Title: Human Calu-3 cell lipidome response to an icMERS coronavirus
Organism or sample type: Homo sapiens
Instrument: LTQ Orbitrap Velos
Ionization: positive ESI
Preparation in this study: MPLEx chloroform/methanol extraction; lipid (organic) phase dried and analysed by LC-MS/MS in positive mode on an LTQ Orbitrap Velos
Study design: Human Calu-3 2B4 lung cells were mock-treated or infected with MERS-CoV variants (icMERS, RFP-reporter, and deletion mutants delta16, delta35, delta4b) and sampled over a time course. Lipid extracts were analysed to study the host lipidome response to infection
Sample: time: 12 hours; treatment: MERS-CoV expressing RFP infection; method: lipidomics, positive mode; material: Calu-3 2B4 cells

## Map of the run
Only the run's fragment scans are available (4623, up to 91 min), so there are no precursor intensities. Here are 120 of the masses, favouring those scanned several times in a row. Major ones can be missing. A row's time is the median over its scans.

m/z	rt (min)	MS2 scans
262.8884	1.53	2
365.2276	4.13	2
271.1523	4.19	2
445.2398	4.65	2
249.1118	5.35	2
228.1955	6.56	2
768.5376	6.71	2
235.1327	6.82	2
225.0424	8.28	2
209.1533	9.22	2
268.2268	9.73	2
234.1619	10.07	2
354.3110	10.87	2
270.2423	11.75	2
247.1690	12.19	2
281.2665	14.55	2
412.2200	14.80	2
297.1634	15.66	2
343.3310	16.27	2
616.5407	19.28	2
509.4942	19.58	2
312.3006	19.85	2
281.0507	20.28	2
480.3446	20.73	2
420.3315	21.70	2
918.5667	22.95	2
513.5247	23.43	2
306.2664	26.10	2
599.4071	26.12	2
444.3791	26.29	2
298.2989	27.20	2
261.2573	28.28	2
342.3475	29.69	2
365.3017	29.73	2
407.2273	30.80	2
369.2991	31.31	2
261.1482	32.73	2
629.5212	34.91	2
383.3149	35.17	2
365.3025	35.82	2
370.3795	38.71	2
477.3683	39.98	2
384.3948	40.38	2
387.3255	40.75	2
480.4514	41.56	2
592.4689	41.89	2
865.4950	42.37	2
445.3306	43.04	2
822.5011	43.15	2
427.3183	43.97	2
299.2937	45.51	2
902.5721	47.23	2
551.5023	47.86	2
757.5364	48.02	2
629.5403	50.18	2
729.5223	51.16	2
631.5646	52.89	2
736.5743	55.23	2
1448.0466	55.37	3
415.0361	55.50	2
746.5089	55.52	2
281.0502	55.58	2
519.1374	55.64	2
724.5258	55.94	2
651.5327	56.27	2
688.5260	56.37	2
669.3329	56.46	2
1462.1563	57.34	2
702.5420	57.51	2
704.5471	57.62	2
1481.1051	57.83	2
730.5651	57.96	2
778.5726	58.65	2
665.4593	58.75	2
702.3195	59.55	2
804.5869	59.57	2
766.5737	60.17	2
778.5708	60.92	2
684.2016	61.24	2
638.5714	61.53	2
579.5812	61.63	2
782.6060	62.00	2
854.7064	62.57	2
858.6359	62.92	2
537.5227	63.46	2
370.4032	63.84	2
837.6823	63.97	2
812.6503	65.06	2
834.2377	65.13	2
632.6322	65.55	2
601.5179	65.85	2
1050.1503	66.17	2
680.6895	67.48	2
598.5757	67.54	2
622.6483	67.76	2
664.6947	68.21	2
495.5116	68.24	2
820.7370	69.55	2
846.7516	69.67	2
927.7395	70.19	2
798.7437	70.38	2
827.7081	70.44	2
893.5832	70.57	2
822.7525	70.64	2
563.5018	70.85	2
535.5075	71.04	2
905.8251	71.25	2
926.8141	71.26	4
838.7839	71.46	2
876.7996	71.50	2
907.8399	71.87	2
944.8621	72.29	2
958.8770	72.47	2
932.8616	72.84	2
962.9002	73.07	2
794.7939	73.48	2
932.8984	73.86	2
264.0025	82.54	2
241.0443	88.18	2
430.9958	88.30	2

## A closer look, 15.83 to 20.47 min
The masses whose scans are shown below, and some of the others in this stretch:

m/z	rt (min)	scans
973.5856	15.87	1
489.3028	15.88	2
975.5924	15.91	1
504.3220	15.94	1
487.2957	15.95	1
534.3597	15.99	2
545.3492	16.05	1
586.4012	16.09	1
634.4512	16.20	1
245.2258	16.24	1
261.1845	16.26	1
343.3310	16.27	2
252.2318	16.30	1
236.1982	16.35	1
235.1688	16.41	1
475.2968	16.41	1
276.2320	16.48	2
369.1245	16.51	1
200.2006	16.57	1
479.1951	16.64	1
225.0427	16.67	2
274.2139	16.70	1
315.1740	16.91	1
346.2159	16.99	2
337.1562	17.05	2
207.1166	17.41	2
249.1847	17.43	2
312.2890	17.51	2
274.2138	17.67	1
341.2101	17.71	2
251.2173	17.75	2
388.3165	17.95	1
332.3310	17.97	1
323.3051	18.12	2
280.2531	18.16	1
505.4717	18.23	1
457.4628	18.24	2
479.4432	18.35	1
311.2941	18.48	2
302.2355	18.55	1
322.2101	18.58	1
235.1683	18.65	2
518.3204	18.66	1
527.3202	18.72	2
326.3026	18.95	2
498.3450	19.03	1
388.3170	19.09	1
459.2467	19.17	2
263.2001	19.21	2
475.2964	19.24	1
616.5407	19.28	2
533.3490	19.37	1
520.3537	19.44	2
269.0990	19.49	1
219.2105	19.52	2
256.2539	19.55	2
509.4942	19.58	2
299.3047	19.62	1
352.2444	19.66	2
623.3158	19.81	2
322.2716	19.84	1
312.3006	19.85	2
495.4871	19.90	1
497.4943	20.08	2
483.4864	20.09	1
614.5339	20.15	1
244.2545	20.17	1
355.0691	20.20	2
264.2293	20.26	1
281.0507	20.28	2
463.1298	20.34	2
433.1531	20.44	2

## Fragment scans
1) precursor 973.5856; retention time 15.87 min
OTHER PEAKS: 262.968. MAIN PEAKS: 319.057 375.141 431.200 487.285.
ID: Best ion formula, uncertain: C58H87O8P2+. A better scan would help confirm this. Estimated probability 0.82.
Fragment ions:
- 487.285 C32H39O4+

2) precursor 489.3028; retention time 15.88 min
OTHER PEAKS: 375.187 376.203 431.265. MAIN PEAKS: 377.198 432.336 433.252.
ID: Likely formula C29H43O4P ([M+H]+, ion C29H44O4P+). The selected precursor is its M+2 isotope peak. Estimated probability 0.81.

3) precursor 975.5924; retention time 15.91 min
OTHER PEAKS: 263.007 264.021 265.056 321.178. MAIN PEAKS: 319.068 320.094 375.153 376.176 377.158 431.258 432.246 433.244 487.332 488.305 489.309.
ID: Best ion formula, uncertain: C58H87O8P2+. The selected precursor is its M+2 isotope peak. Estimated probability 0.77.

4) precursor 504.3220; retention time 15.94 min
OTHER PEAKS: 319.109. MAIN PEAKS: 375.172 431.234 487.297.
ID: Likely formula C29H43O4P ([M+NH4]+, ion C29H47NO4P+). Estimated probability 0.74.
Possible structures for C29H43O4P [M+NH4]+ (probability):
- CC(C)(C)c1cc2c(c(C(C)(C)C)c1)OP(=O)(O)Oc1c(cc(C(C)(C)C)cc1C(C)(C)C)C2, p=0.37
- not listed, p=0.63
Fragment ions:
- 319.109 C17H20O4P+
- 375.172 C21H28O4P+
- 431.234 C25H36O4P+ (loss of C4H11N)
- 487.297 C29H44O4P+ (loss of NH3)

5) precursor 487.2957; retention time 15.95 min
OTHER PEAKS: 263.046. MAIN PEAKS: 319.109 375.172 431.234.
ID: Tentatively CC(C)(C)c1cc2c(c(C(C)(C)C)c1)OP(=O)(O)Oc1c(cc(C(C)(C)C)cc1C(C)(C)C)C2 (C29H43O4P, [M+H]+). Estimated probability 0.54. Likely class: Organic phosphoric acids and derivatives.
Possible structures for C29H43O4P [M+H]+ (probability):
- CC(C)(C)c1cc2c(c(C(C)(C)C)c1)OP(=O)(O)Oc1c(cc(C(C)(C)C)cc1C(C)(C)C)C2, p=0.54
- CC(C)(C)c1ccc2c(C(C)(C)C)c1Cc1c(C(C)(C)C)ccc(c1C(C)(C)C)OP(=O)(O)O2, p=0.04
- COP1(=O)Oc2c(cc(C(C)(C)C)cc2C(C)(C)C)-c2cc(C(C)(C)C)cc(C(C)(C)C)c2O1, p=0.04
- CC(C)(C)c1cc2c(c(C(C)(C)C)c1)Cc1c(cc(C(C)(C)C)cc1C(C)(C)C)OP(=O)(O)O2, p=0.04
- not listed, p=0.34
Fragment ions:
- 319.109 C17H20O4P+
- 375.172 C21H28O4P+
- 431.234 C25H36O4P+ (loss of C4H8)

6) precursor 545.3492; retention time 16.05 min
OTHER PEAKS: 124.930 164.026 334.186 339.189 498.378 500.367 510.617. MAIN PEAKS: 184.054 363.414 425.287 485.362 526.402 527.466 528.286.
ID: Best ion formula, uncertain: C31H50N2O4P+. This ion alone may not settle the call. Much of the strong signal is not assigned to this ion.

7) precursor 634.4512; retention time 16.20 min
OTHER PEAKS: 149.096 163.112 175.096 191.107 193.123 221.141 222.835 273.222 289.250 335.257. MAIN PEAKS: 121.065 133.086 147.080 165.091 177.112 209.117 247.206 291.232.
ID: Tentatively Nonoxynol-9, CCCCCCCCCc1ccc(OCCOCCOCCOCCOCCOCCOCCOCCOCCO)cc1 (C33H60O10, [M+NH4]+). Estimated probability 0.66. Likely class: Phenol ethers.
Possible structures for C33H60O10 [M+NH4]+ (probability):
- Nonoxynol-9, CCCCCCCCCc1ccc(OCCOCCOCCOCCOCCOCCOCCOCCOCCO)cc1, p=0.66
- CCC(C)CC(C)(CC)c1ccc(OCCOCCOCCOCCOCCOCCOCCOCCOCCO)cc1, p=0.06
- CCC(C)CCC(CC)c1ccc(OCCOCCOCCOCCOCCOCCOCCOCCOCCO)cc1, p=0.05
- CCCCCCC(C)(C)c1ccc(OCCOCCOCCOCCOCCOCCOCCOCCOCCO)cc1, p=0.04
- not listed, p=0.19
Fragment ions:
- 121.065 C8H9O+
- 133.086 C6H13O3+
- 147.080 C10H11O+
- 149.096 C10H13O+
- 163.112 C11H15O+
- 165.091 C10H13O2+
- 175.096 C8H15O4+
- 177.112 C8H17O4+
- 191.107 C12H15O2+
- 209.117 C12H17O3+
- 247.206 C17H27O+
- 273.222 C19H29O+
- 291.232 C19H31O2+
- 335.257 C21H35O3+

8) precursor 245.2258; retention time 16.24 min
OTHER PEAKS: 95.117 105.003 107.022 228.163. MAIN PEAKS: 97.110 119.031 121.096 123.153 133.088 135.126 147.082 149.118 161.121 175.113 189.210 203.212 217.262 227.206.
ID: Ion formula C18H29+; adduct and structure open. A better scan would help confirm this. Much of the strong signal is not assigned to this ion.

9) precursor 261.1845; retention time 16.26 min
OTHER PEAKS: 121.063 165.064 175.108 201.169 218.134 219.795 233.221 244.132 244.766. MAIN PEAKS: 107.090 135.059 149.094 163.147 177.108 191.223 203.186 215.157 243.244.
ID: Best ion formula, uncertain: C17H25O2+. A better scan would help confirm this. Much of the strong signal is not assigned to this ion.

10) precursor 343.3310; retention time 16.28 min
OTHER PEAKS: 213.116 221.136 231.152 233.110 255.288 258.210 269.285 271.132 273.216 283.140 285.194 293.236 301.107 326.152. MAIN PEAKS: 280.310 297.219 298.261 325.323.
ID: Best ion formula, uncertain: C20H43N2O2+.

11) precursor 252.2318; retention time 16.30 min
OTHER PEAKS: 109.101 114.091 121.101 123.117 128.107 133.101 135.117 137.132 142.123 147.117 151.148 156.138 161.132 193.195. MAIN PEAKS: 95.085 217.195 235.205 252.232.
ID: Likely formula C16H29NO ([M+H]+, ion C16H30NO+). Estimated probability 0.85. Likely class: Fatty Acyls.
Fragment ions:
- 95.085 C7H11+
- 109.101 C8H13+
- 114.091 C6H12NO+
- 121.101 C9H13+
- 123.117 C9H15+
- 128.107 C7H14NO+
- 133.101 C10H13+
- 135.117 C10H15+
- 137.132 C10H17+
- 142.123 C8H16NO+
- 151.148 C11H19+
- 156.138 C9H18NO+ (loss of C7H12)
- 193.195 C14H25+ (loss of C2H5NO)
- 217.195 C16H25+ (loss of H2O + NH3)
- 235.205 C16H27O+ (loss of NH3)
- 252.232 C16H30NO+ (precursor)

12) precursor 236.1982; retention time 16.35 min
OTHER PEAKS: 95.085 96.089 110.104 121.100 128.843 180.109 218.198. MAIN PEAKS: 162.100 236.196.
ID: Small ions: 121.100 C9H13+.

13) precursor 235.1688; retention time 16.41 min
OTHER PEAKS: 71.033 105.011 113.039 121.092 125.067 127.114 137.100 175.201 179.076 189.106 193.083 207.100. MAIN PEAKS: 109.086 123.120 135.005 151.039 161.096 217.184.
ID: Best ion formula, uncertain: C15H23O2+. Much of the strong signal is not assigned to this ion.

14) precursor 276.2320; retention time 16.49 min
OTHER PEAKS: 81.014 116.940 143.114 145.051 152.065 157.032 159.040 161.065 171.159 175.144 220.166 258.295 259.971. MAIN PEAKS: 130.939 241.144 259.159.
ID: Ion formula C18H30NO+; adduct and structure open. A better scan would help confirm this. Much of the strong signal is not assigned to this ion.

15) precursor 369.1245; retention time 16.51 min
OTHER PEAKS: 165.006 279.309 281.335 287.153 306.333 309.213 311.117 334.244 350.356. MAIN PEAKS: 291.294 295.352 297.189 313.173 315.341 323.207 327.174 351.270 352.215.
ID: Best ion formula, uncertain: C21H22O4P+. A better scan would help confirm this. Much of the strong signal is not assigned to this ion.

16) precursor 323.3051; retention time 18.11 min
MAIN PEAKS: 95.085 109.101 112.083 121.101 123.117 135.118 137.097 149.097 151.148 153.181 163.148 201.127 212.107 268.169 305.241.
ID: Best ion formula, uncertain: C20H39N2O+. A better scan would help confirm this.

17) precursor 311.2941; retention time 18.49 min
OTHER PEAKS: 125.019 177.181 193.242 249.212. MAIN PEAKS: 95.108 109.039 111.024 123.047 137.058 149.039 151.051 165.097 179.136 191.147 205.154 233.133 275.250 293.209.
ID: Best ion formula, uncertain: C20H39O2+. Much of the strong signal is not assigned to this ion.

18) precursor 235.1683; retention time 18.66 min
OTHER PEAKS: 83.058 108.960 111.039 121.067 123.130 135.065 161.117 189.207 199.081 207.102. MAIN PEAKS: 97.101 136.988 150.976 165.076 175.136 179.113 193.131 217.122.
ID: Ion formula C15H23O2+; adduct and structure open. A better scan would help confirm this. Much of the strong signal is not assigned to this ion.

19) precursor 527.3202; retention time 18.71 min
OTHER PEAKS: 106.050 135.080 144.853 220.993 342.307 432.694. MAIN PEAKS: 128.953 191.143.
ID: Small ions: 135.080 C9H11O+, 106.050 C3H8NO3+.

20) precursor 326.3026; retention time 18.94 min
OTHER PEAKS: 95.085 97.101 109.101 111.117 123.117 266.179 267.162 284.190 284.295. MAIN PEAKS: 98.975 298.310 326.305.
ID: Best ion formula, uncertain: C20H40NO2+. Estimated probability 0.80.
Fragment ions:
- 298.310 C19H40NO+ (loss of CO)
- 326.305 C20H40NO2+ (precursor)

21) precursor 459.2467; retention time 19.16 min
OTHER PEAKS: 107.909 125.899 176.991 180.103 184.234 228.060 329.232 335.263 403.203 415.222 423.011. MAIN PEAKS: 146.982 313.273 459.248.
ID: Tentatively C=COP(=O)(O)OCC(O)COC(=O)CCCCCCCCCCCCCCC or a related isomer (C21H41O7P, [M+Na]+). Estimated probability 0.50. Likely class: Glycerophospholipids.
Possible structures for C21H41O7P [M+Na]+ (probability):
- C=COP(=O)(O)OCC(O)COC(=O)CCCCCCCCCCCCCCC, p=0.25
- CCCCCCCCCCCCCCCC(=O)OCC(O)COP1(=O)OCCO1 (in silico), p=0.10
- not listed, p=0.65
Fragment ions:
- 146.982 C2H5NaO4P+
- 313.273 C19H37O3+
- 415.222 C19H37NaO6P+ (loss of C2H4O)
- 459.248 C21H41NaO7P+ (precursor)

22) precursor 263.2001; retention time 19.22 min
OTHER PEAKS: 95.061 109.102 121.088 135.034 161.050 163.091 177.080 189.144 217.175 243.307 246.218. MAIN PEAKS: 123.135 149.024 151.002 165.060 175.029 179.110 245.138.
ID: Ion formula C17H27O2+; adduct and structure open. A better scan would help confirm this. Much of the strong signal is not assigned to this ion.

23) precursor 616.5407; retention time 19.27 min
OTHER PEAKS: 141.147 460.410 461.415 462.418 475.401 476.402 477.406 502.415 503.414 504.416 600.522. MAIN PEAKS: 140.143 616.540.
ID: Likely inorganic or metal-containing ion. A better scan would help confirm this. Estimated probability 0.78.

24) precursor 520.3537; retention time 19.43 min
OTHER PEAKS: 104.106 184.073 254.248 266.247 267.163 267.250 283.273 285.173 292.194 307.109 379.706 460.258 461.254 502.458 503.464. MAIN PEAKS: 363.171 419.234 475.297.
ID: Tentatively bis(2,4-ditert-butylphenyl) ethyl phosphate, CCOP(=O)(Oc1ccc(C(C)(C)C)cc1C(C)(C)C)Oc1ccc(C(C)(C)C)cc1C(C)(C)C (C30H47O4P, [M+NH4]+). Estimated probability 0.61.
Possible structures for C30H47O4P [M+NH4]+ (probability):
- bis(2,4-ditert-butylphenyl) ethyl phosphate, CCOP(=O)(Oc1ccc(C(C)(C)C)cc1C(C)(C)C)Oc1ccc(C(C)(C)C)cc1C(C)(C)C, p=0.61
- not listed, p=0.39
Fragment ions:
- 266.247 C17H32NO+
- 307.109 C16H20O4P+
- 363.171 C20H28O4P+
- 419.234 C24H36O4P+
- 475.297 C28H44O4P+ (loss of C2H7N)

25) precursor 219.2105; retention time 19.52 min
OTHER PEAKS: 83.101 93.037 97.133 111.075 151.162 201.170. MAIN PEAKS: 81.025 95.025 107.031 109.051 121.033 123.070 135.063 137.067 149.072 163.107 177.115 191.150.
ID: Ion formula C16H27+; adduct and structure open. A better scan would help confirm this. Much of the strong signal is not assigned to this ion.

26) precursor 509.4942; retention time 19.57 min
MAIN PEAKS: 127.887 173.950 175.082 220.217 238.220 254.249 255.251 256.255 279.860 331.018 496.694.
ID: Best ion formula, uncertain: C32H63N2O2+. The selected precursor is its M+2 isotope peak.

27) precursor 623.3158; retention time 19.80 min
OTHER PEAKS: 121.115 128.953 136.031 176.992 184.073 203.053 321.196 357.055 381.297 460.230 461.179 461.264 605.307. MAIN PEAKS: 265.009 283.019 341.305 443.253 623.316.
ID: Probably LPI 18:0, C27H53O12P, as [M+Na]+. Estimated probability 0.74.
Fragment ions:
- 176.992 C3H7NaO5P+
- 203.053 C6H12NaO6+
- 265.009 C6H11NaO8P+
- 283.019 C6H13NaO9P+
- 341.305 C21H41O3+
- 357.055 C9H19NaO11P+
- 381.297 C21H42NaO4+
- 443.253 C21H41NaO6P+
- 461.264 C21H43NaO7P+
- 605.307 C27H51NaO11P+ (loss of H2O)
- 623.316 C27H53NaO12P+ (precursor)

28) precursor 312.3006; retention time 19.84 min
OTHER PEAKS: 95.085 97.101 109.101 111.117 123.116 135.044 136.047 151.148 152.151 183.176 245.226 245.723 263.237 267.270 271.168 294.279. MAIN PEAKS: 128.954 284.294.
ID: Formula candidates: C18H38N3O+, score 0.21. Small ions: 151.148 C11H19+, 109.101 C8H13+, 97.101 C7H13+, 95.085 C7H11+.

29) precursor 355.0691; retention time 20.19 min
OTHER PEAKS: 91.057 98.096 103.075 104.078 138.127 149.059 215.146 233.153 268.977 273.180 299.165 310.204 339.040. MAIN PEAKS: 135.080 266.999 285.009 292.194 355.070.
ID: Likely siloxane background ion. Estimated probability 0.95.

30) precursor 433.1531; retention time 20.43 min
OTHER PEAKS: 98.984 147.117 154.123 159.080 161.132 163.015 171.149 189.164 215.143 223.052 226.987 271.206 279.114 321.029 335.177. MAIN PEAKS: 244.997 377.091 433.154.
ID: Losses from the precursor: C4H8 to 377.091. Small ions: 171.149 C9H19N2O+, 161.132 C12H17+, 154.123 C9H16NO+, 147.117 C11H15+.

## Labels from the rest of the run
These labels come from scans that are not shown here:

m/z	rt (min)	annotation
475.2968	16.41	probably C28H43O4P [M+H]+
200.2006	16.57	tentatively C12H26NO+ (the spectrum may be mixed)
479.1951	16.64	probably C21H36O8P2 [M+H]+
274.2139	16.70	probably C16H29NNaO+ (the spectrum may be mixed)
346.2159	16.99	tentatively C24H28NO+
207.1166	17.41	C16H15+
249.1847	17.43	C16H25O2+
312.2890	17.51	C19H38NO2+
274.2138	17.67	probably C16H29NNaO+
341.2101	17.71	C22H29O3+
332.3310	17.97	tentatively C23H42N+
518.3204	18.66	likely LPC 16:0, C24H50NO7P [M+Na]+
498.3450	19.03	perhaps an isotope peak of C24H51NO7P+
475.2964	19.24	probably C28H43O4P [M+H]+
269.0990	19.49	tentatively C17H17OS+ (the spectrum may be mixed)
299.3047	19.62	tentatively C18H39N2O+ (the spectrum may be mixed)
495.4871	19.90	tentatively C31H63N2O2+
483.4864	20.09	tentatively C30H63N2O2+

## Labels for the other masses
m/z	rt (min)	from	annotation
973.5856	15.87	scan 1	tentatively C58H87O8P2+
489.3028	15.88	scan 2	perhaps an isotope peak of C29H44O4P+
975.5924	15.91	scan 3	perhaps an isotope peak of C58H87O8P2+
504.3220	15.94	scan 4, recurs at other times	probably C29H43O4P [M+NH4]+ (perhaps background, or a peak's tail)
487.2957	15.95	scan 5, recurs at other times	tentatively CC(C)(C)c1cc2c(c(C(C)(C)C)c1)OP(=O)(O)Oc1c(cc(C(C)(C)C)cc1C(C)(C)C)C2, C29H43O4P [M+H]+, usually a lab contaminant (perhaps background, or a peak's tail)
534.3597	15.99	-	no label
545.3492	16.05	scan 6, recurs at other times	tentatively C31H50N2O4P+ (the spectrum may be mixed) (perhaps background, or a peak's tail)
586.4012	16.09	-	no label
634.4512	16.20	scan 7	tentatively Nonoxynol-9, C33H60O10 [M+NH4]+, usually a lab contaminant
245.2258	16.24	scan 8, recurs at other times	probably C18H29+ (the spectrum may be mixed) (perhaps background, or a peak's tail)
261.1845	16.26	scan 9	tentatively C17H25O2+ (the spectrum may be mixed)
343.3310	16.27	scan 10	tentatively C20H43N2O2+
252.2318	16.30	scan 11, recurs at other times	probably C16H29NO [M+H]+ (perhaps background, or a peak's tail)
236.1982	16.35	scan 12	no label
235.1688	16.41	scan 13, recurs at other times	tentatively C15H23O2+ (the spectrum may be mixed) (perhaps background, or a peak's tail)
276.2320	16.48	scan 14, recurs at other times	probably C18H30NO+ (the spectrum may be mixed) (perhaps background, or a peak's tail)
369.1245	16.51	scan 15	tentatively C21H22O4P+ (the spectrum may be mixed)
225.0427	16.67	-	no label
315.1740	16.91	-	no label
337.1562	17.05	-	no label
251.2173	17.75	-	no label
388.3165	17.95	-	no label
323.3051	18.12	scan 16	tentatively C20H39N2O+
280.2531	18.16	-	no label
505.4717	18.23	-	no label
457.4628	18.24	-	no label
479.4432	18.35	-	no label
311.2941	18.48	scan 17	tentatively C20H39O2+ (the spectrum may be mixed)
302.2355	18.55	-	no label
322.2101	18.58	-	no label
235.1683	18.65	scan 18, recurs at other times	probably C15H23O2+ (the spectrum may be mixed) (perhaps background, or a peak's tail)
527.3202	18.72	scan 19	no label
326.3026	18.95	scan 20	tentatively C20H40NO2+
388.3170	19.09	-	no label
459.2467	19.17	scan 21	tentatively C=COP(=O)(O)OCC(O)COC(=O)CCCCCCCCCCCCCCC or an isomer, C21H41O7P [M+Na]+
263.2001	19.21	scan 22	probably C17H27O2+ (the spectrum may be mixed)
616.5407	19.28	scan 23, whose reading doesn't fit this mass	no label
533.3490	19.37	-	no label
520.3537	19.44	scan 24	tentatively bis(2,4-ditert-butylphenyl) ethyl phosphate, C30H47O4P [M+NH4]+, usually a lab contaminant
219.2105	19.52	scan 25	probably C16H27+ (the spectrum may be mixed)
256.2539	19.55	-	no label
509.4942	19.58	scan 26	perhaps an isotope peak of C32H63N2O2+
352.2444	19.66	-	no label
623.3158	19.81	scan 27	likely LPI 18:0, C27H53O12P [M+Na]+
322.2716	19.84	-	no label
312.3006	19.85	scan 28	no label
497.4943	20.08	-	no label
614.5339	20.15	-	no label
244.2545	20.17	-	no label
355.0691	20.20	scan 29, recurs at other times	probably a siloxane background ion (perhaps background, or a peak's tail)
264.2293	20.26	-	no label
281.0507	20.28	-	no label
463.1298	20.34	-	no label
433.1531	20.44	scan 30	no label